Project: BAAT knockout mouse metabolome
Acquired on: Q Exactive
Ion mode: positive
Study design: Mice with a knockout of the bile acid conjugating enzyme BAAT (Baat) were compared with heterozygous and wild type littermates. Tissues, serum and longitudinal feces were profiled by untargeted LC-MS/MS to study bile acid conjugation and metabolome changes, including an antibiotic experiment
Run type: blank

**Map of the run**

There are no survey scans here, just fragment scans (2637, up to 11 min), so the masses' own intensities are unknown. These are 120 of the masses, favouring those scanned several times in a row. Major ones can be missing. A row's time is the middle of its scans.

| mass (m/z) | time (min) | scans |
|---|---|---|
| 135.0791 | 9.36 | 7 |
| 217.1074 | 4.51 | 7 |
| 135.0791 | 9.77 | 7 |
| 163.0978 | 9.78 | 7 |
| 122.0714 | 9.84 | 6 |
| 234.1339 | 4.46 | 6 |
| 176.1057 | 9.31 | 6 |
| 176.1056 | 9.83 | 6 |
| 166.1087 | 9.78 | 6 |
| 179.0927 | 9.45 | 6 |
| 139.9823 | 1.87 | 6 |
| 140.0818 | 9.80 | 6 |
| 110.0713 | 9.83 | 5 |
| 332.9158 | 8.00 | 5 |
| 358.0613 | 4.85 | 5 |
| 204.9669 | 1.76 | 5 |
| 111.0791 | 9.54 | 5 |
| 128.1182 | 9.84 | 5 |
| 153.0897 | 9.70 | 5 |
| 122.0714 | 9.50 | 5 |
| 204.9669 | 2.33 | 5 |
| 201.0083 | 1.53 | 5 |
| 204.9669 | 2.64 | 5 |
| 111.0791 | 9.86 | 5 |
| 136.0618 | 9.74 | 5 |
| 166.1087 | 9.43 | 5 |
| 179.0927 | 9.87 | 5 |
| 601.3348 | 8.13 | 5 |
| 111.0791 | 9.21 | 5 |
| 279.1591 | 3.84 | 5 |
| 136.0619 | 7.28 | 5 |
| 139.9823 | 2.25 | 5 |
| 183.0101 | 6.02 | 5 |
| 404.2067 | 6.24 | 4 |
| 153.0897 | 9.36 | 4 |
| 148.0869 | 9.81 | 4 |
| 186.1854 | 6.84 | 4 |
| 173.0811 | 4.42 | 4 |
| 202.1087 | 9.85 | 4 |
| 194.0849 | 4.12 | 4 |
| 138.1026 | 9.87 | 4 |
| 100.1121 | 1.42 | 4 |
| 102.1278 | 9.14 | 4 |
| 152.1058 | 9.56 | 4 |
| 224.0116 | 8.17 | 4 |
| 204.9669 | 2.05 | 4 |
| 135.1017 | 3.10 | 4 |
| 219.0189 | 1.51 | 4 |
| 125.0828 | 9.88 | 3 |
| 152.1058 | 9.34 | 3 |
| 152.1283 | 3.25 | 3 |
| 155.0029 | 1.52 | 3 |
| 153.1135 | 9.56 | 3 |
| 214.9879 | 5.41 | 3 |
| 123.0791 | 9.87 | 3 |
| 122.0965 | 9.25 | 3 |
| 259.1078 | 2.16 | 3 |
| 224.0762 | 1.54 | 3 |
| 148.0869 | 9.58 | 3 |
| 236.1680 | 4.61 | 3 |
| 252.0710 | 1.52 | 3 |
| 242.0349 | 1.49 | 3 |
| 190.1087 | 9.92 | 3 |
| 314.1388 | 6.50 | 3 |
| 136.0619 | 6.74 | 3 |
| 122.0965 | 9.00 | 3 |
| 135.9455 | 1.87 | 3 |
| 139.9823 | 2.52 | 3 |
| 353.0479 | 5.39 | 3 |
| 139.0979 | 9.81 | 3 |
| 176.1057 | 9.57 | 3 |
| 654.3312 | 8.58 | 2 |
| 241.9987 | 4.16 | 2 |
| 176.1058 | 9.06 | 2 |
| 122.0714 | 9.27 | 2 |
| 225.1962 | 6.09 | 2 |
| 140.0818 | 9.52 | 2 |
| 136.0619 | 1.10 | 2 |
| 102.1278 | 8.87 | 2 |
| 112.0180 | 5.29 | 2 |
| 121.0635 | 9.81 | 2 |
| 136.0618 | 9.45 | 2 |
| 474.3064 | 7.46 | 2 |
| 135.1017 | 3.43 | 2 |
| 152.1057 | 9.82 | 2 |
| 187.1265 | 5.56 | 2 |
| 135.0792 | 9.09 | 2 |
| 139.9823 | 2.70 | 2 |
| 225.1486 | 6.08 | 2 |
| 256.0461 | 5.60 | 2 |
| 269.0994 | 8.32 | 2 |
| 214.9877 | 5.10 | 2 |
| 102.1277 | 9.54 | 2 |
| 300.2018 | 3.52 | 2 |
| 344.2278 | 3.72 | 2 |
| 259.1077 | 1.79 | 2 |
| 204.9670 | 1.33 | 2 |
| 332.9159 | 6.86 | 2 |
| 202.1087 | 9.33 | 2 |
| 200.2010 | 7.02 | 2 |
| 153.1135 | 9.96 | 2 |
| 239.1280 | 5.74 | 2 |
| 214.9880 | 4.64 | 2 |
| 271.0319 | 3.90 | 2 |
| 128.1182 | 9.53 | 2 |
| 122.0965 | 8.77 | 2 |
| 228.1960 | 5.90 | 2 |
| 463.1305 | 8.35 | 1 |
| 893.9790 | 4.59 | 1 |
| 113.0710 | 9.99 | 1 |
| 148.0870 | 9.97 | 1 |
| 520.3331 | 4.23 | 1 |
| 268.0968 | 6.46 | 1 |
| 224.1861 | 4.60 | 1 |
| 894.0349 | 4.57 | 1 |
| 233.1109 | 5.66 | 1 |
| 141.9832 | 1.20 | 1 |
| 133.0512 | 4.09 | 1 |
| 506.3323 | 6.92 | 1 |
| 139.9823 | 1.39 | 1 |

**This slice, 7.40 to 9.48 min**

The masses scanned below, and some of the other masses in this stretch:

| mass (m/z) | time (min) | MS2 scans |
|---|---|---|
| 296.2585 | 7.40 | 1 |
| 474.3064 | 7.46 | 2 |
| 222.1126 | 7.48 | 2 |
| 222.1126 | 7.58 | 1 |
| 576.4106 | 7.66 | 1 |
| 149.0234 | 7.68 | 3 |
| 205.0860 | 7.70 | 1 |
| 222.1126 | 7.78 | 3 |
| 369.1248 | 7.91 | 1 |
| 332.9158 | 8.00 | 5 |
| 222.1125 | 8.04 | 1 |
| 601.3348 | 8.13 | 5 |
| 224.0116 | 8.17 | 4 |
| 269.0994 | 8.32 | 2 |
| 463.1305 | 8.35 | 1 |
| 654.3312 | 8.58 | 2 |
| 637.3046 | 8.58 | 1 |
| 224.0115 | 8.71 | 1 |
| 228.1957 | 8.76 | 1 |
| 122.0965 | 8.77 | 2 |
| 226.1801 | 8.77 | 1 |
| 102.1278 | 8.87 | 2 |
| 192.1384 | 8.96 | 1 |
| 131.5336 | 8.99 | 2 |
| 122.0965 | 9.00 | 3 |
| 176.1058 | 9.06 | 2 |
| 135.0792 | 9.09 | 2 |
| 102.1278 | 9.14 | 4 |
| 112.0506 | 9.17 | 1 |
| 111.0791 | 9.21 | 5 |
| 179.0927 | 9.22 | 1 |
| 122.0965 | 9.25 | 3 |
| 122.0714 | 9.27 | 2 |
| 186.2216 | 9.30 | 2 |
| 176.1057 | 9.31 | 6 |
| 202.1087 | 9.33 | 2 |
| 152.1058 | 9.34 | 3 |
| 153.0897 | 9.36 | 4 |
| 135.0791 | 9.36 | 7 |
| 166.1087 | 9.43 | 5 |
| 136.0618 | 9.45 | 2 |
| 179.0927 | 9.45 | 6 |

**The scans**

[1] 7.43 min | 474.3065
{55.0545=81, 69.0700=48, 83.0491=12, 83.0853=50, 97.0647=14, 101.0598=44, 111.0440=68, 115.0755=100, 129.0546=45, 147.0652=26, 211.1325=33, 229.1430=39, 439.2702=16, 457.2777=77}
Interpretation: Likely formula C24H40O8 ([M+NH4]+, ion C24H44NO8+). Estimated probability 0.94.
Candidates for C24H40O8 [M+NH4]+, with the chance of each:
O=C1CCCCC(=O)OCCCCCCOC(=O)CCCCC(=O)OCCCCCCO1 (in silico), p=0.20
other, p=0.80
Fragment ions:
55.0545 C4H7+
69.0700 C5H9+
83.0491 C5H7O+
83.0853 C6H11+
97.0647 C6H9O+
101.0598 C5H9O2+
111.0440 C6H7O2+
115.0755 C6H11O2+
129.0546 C6H9O3+
147.0652 C6H11O4+
211.1325 C12H19O3+
229.1430 C12H21O4+
439.2702 C24H39O7+ (H2O + NH3 lost)

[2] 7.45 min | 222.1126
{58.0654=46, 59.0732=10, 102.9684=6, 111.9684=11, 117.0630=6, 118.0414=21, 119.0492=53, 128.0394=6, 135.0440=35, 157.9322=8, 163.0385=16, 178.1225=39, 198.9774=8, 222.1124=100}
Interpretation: Ion formula C12H16NO3+; adduct and structure open. Estimated probability 1.00.
Fragment ions:
58.0654 C3H8N+
118.0414 C8H6O+•
119.0492 C8H7O+
135.0440 C8H7O2+ (C4H9NO lost)
163.0385 C9H7O3+ (C3H9N lost)
178.1225 C11H16NO+ (CO2 lost)
222.1124 C12H16NO3+ precursor

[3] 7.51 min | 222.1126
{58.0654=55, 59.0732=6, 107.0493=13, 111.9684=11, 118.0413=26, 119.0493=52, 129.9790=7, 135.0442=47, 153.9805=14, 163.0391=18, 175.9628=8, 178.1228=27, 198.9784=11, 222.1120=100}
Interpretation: Ion formula C12H16NO3+; adduct and structure open. Estimated probability 1.00.
Fragment ions:
58.0654 C3H8N+
107.0493 C7H7O+
118.0413 C8H6O+•
119.0493 C8H7O+
135.0442 C8H7O2+ (C4H9NO lost)
163.0391 C9H7O3+ (C3H9N lost)
178.1228 C11H16NO+ (CO2 lost)
222.1120 C12H16NO3+ precursor

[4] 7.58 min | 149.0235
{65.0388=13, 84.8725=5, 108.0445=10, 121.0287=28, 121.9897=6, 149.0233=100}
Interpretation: Ion formula C8H5O3+; adduct and structure open. Estimated probability 1.00.
Fragment ions:
65.0388 C5H5+ (C3O3 lost)
121.0287 C7H5O2+ (CO lost)
149.0233 C8H5O3+ precursor

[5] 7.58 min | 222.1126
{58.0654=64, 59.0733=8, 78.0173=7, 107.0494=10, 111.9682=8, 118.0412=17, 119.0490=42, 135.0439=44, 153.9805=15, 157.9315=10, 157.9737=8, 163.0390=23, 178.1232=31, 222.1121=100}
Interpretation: Ion formula C12H16NO3+; adduct and structure open. Estimated probability 1.00.
Fragment ions:
58.0654 C3H8N+
107.0494 C7H7O+
118.0412 C8H6O+•
119.0490 C8H7O+
135.0439 C8H7O2+ (C4H9NO lost)
163.0390 C9H7O3+ (C3H9N lost)
178.1232 C11H16NO+ (CO2 lost)
222.1121 C12H16NO3+ precursor

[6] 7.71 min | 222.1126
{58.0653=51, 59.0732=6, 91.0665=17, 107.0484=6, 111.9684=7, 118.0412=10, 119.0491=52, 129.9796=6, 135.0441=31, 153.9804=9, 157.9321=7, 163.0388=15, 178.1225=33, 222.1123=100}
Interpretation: Ion formula C12H16NO3+; adduct and structure open. Estimated probability 1.00.
Fragment ions:
58.0653 C3H8N+
107.0484 C7H7O+
118.0412 C8H6O+•
119.0491 C8H7O+
135.0441 C8H7O2+ (C4H9NO lost)
163.0388 C9H7O3+ (C3H9N lost)
178.1225 C11H16NO+ (CO2 lost)
222.1123 C12H16NO3+ precursor

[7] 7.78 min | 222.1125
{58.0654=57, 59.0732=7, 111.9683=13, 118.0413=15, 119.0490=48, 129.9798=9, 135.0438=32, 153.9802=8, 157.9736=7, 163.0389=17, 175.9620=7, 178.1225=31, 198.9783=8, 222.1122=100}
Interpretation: Ion formula C12H16NO3+; adduct and structure open. Estimated probability 1.00.
Fragment ions:
58.0654 C3H8N+
118.0413 C8H6O+•
119.0490 C8H7O+
135.0438 C8H7O2+ (C4H9NO lost)
163.0389 C9H7O3+ (C3H9N lost)
178.1225 C11H16NO+ (CO2 lost)
222.1122 C12H16NO3+ precursor

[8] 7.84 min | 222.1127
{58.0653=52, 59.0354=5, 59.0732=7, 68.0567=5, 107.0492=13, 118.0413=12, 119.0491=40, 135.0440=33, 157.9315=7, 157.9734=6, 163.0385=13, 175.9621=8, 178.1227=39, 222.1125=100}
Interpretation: Ion formula C12H16NO3+; adduct and structure open. Estimated probability 1.00.
Fragment ions:
58.0653 C3H8N+
107.0492 C7H7O+
118.0413 C8H6O+•
119.0491 C8H7O+
135.0440 C8H7O2+ (C4H9NO lost)
163.0385 C9H7O3+ (C3H9N lost)
178.1227 C11H16NO+ (CO2 lost)
222.1125 C12H16NO3+ precursor

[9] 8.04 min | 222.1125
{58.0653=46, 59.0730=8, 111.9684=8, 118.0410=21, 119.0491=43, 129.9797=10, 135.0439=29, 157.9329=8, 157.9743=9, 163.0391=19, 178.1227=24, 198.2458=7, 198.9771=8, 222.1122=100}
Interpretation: Ion formula C12H16NO3+; adduct and structure open. Estimated probability 1.00.
Fragment ions:
58.0653 C3H8N+
118.0410 C8H6O+•
119.0491 C8H7O+
135.0439 C8H7O2+ (C4H9NO lost)
163.0391 C9H7O3+ (C3H9N lost)
178.1227 C11H16NO+ (CO2 lost)
222.1122 C12H16NO3+ precursor

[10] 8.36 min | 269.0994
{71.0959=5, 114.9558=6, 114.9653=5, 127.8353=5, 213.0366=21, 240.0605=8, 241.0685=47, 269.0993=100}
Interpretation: C17H16OS, seen as [M+H]+; assigned to 2,4-Diethyl-thioxanthen-9-one, CCc1cc(CC)c2sc3ccccc3c(=O)c2c1. Estimated probability 0.91.
Candidates for C17H16OS [M+H]+, with the chance of each:
2,4-Diethyl-thioxanthen-9-one, CCc1cc(CC)c2sc3ccccc3c(=O)c2c1, p=0.91
other, p=0.09
Fragment ions:
213.0366 C13H9OS+ (C4H8 lost)
240.0605 C15H12OS+•
241.0685 C15H13OS+ (C2H4 lost)
269.0993 C17H17OS+ precursor

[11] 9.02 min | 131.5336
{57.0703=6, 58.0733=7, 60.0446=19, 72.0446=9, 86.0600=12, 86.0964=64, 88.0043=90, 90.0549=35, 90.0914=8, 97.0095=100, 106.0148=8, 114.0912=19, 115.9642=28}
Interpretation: No confident formula. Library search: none.

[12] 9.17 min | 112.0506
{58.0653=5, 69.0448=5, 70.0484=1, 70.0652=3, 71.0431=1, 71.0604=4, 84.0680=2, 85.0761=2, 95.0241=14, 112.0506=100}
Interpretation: Likely formula C4H5N3O ([M+H]+, ion C4H6N3O+). Estimated probability 0.96. Class: Diazines.
Candidates for C4H5N3O [M+H]+, with the chance of each:
Cytosine, N=c1ccnc(O)[nH]1, p=0.36
4-methanimidoyl-1,3-dihydroimidazol-2-one, N=Cc1c[nH]c(=O)[nH]1, p=0.06
Isocytosine, Nc1nc(=O)cc[nH]1, p=0.05
other, p=0.53
Fragment ions:
69.0448 C3H5N2+ (HNCO lost)
95.0241 C4H3N2O+ (NH3 lost)
112.0506 C4H6N3O+ precursor

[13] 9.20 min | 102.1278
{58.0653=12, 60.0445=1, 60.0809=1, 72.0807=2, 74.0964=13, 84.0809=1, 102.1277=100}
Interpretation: Ion formula C6H16N+; adduct and structure open. Estimated probability 1.00.
Fragment ions:
58.0653 C3H8N+ (C3H8 lost)
60.0809 C3H10N+ (C3H6 lost)
72.0807 C4H10N+ (C2H6 lost)
74.0964 C4H12N+ (C2H4 lost)
102.1277 C6H16N+ precursor

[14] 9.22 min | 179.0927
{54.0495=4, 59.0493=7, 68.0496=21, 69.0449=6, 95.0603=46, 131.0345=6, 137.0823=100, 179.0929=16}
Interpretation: Ion formula C8H11N4O+; adduct and structure open. Estimated probability 1.00.
Fragment ions:
59.0493 C3H7O+
68.0496 C4H6N+
69.0449 C3H5N2+
95.0603 C5H7N2+ (C3H4N2O lost)
137.0823 C6H9N4+ (C2H2O lost)
179.0929 C8H11N4O+ precursor

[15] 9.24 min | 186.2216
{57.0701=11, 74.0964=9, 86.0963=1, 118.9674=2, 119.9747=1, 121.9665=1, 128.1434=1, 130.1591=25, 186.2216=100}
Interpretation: Ion formula C12H28N+; adduct and structure open. Estimated probability 1.00.
Fragment ions:
57.0701 C4H9+
74.0964 C4H12N+
86.0963 C5H12N+
128.1434 C8H18N+ (C4H10 lost)
130.1591 C8H20N+ (C4H8 lost)
186.2216 C12H28N+ precursor

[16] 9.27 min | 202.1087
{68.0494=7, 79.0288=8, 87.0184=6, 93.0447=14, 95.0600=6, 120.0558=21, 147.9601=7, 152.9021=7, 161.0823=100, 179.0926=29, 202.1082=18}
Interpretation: Ion formula C10H12N5+; adduct and structure open. Estimated probability 1.00.
Fragment ions:
68.0494 C4H6N+
79.0288 C4H3N2+
93.0447 C5H5N2+
95.0600 C5H7N2+
120.0558 C6H6N3+ (C4H6N2 lost)
161.0823 C8H9N4+ (C2H3N lost)
202.1082 C10H12N5+ precursor

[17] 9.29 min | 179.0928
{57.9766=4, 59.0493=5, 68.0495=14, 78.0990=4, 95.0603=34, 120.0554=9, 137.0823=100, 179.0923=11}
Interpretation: Likely formula C8H10N4O ([M+H]+, ion C8H11N4O+). Estimated probability 0.91.
Fragment ions:
59.0493 C3H7O+
68.0495 C4H6N+
95.0603 C5H7N2+ (C3H4N2O lost)
120.0554 C6H6N3+ (C2H5NO lost)
137.0823 C6H9N4+ (C2H2O lost)
179.0923 C8H11N4O+ precursor

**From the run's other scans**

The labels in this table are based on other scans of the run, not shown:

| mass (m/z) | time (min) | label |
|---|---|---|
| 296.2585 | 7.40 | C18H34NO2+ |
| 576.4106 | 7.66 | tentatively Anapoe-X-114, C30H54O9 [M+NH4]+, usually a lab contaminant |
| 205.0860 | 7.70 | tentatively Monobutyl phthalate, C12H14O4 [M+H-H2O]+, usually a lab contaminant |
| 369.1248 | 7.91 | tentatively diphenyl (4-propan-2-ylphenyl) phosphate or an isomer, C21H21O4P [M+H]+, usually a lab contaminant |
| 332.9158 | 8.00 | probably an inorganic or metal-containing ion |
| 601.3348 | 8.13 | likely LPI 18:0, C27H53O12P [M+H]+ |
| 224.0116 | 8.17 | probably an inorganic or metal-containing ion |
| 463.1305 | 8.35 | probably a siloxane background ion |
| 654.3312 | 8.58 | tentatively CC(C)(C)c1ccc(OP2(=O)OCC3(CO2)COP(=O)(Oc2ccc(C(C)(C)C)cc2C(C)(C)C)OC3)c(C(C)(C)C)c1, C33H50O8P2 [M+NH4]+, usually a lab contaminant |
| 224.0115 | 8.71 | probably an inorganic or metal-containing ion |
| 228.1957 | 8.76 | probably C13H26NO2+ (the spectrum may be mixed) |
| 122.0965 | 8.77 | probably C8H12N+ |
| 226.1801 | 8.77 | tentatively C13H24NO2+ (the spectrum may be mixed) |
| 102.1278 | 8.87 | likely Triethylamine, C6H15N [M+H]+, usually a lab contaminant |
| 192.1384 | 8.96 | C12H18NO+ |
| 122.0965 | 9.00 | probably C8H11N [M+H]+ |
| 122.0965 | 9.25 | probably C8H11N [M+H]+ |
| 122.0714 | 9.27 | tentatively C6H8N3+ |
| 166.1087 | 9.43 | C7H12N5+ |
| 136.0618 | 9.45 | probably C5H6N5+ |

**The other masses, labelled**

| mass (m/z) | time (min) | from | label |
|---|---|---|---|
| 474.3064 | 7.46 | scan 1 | probably C24H40O8 [M+NH4]+ |
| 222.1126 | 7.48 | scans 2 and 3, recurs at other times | C12H16NO3+ (perhaps background, or a peak's tail) |
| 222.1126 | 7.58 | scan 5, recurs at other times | C12H16NO3+ (perhaps background, or a peak's tail) |
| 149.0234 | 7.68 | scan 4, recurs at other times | C8H5O3+ (perhaps background, or a peak's tail) |
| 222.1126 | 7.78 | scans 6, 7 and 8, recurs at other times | C12H16NO3+ (perhaps background, or a peak's tail) |
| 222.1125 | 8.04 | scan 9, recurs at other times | C12H16NO3+ (perhaps background, or a peak's tail) |
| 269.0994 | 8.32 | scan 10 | 2,4-Diethyl-thioxanthen-9-one, C17H16OS [M+H]+, usually a lab contaminant |
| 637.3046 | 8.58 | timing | probably [M+H]+ of the molecule that gives 654.3312 (C33H50O8P2), usually a lab contaminant |
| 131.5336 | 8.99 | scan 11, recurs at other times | not assigned (perhaps background, or a peak's tail) |
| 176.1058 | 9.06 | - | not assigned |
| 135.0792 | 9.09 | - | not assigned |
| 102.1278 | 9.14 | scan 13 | C6H16N+ |
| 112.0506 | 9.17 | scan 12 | probably C4H5N3O [M+H]+ |
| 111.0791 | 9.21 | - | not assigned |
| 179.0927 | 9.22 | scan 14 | C8H11N4O+ |
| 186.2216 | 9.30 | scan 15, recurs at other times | C12H28N+ (perhaps background, or a peak's tail) |
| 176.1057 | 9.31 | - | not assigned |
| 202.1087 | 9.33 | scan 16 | C10H12N5+ |
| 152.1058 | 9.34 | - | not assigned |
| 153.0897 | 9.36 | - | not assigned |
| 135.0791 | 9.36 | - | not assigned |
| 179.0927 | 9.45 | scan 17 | probably C8H10N4O [M+H]+ |

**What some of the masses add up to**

- At 8.58 min, 2 masses probably come from one molecule, tentatively CC(C)(C)c1ccc(OP2(=O)OCC3(CO2)COP(=O)(Oc2ccc(C(C)(C)C)cc2C(C)(C)C)OC3)c(C(C)(C)C)c1 (C33H50O8P2), usually a lab contaminant: 654.3312 [M+NH4]+ and 637.3046 [M+H]+.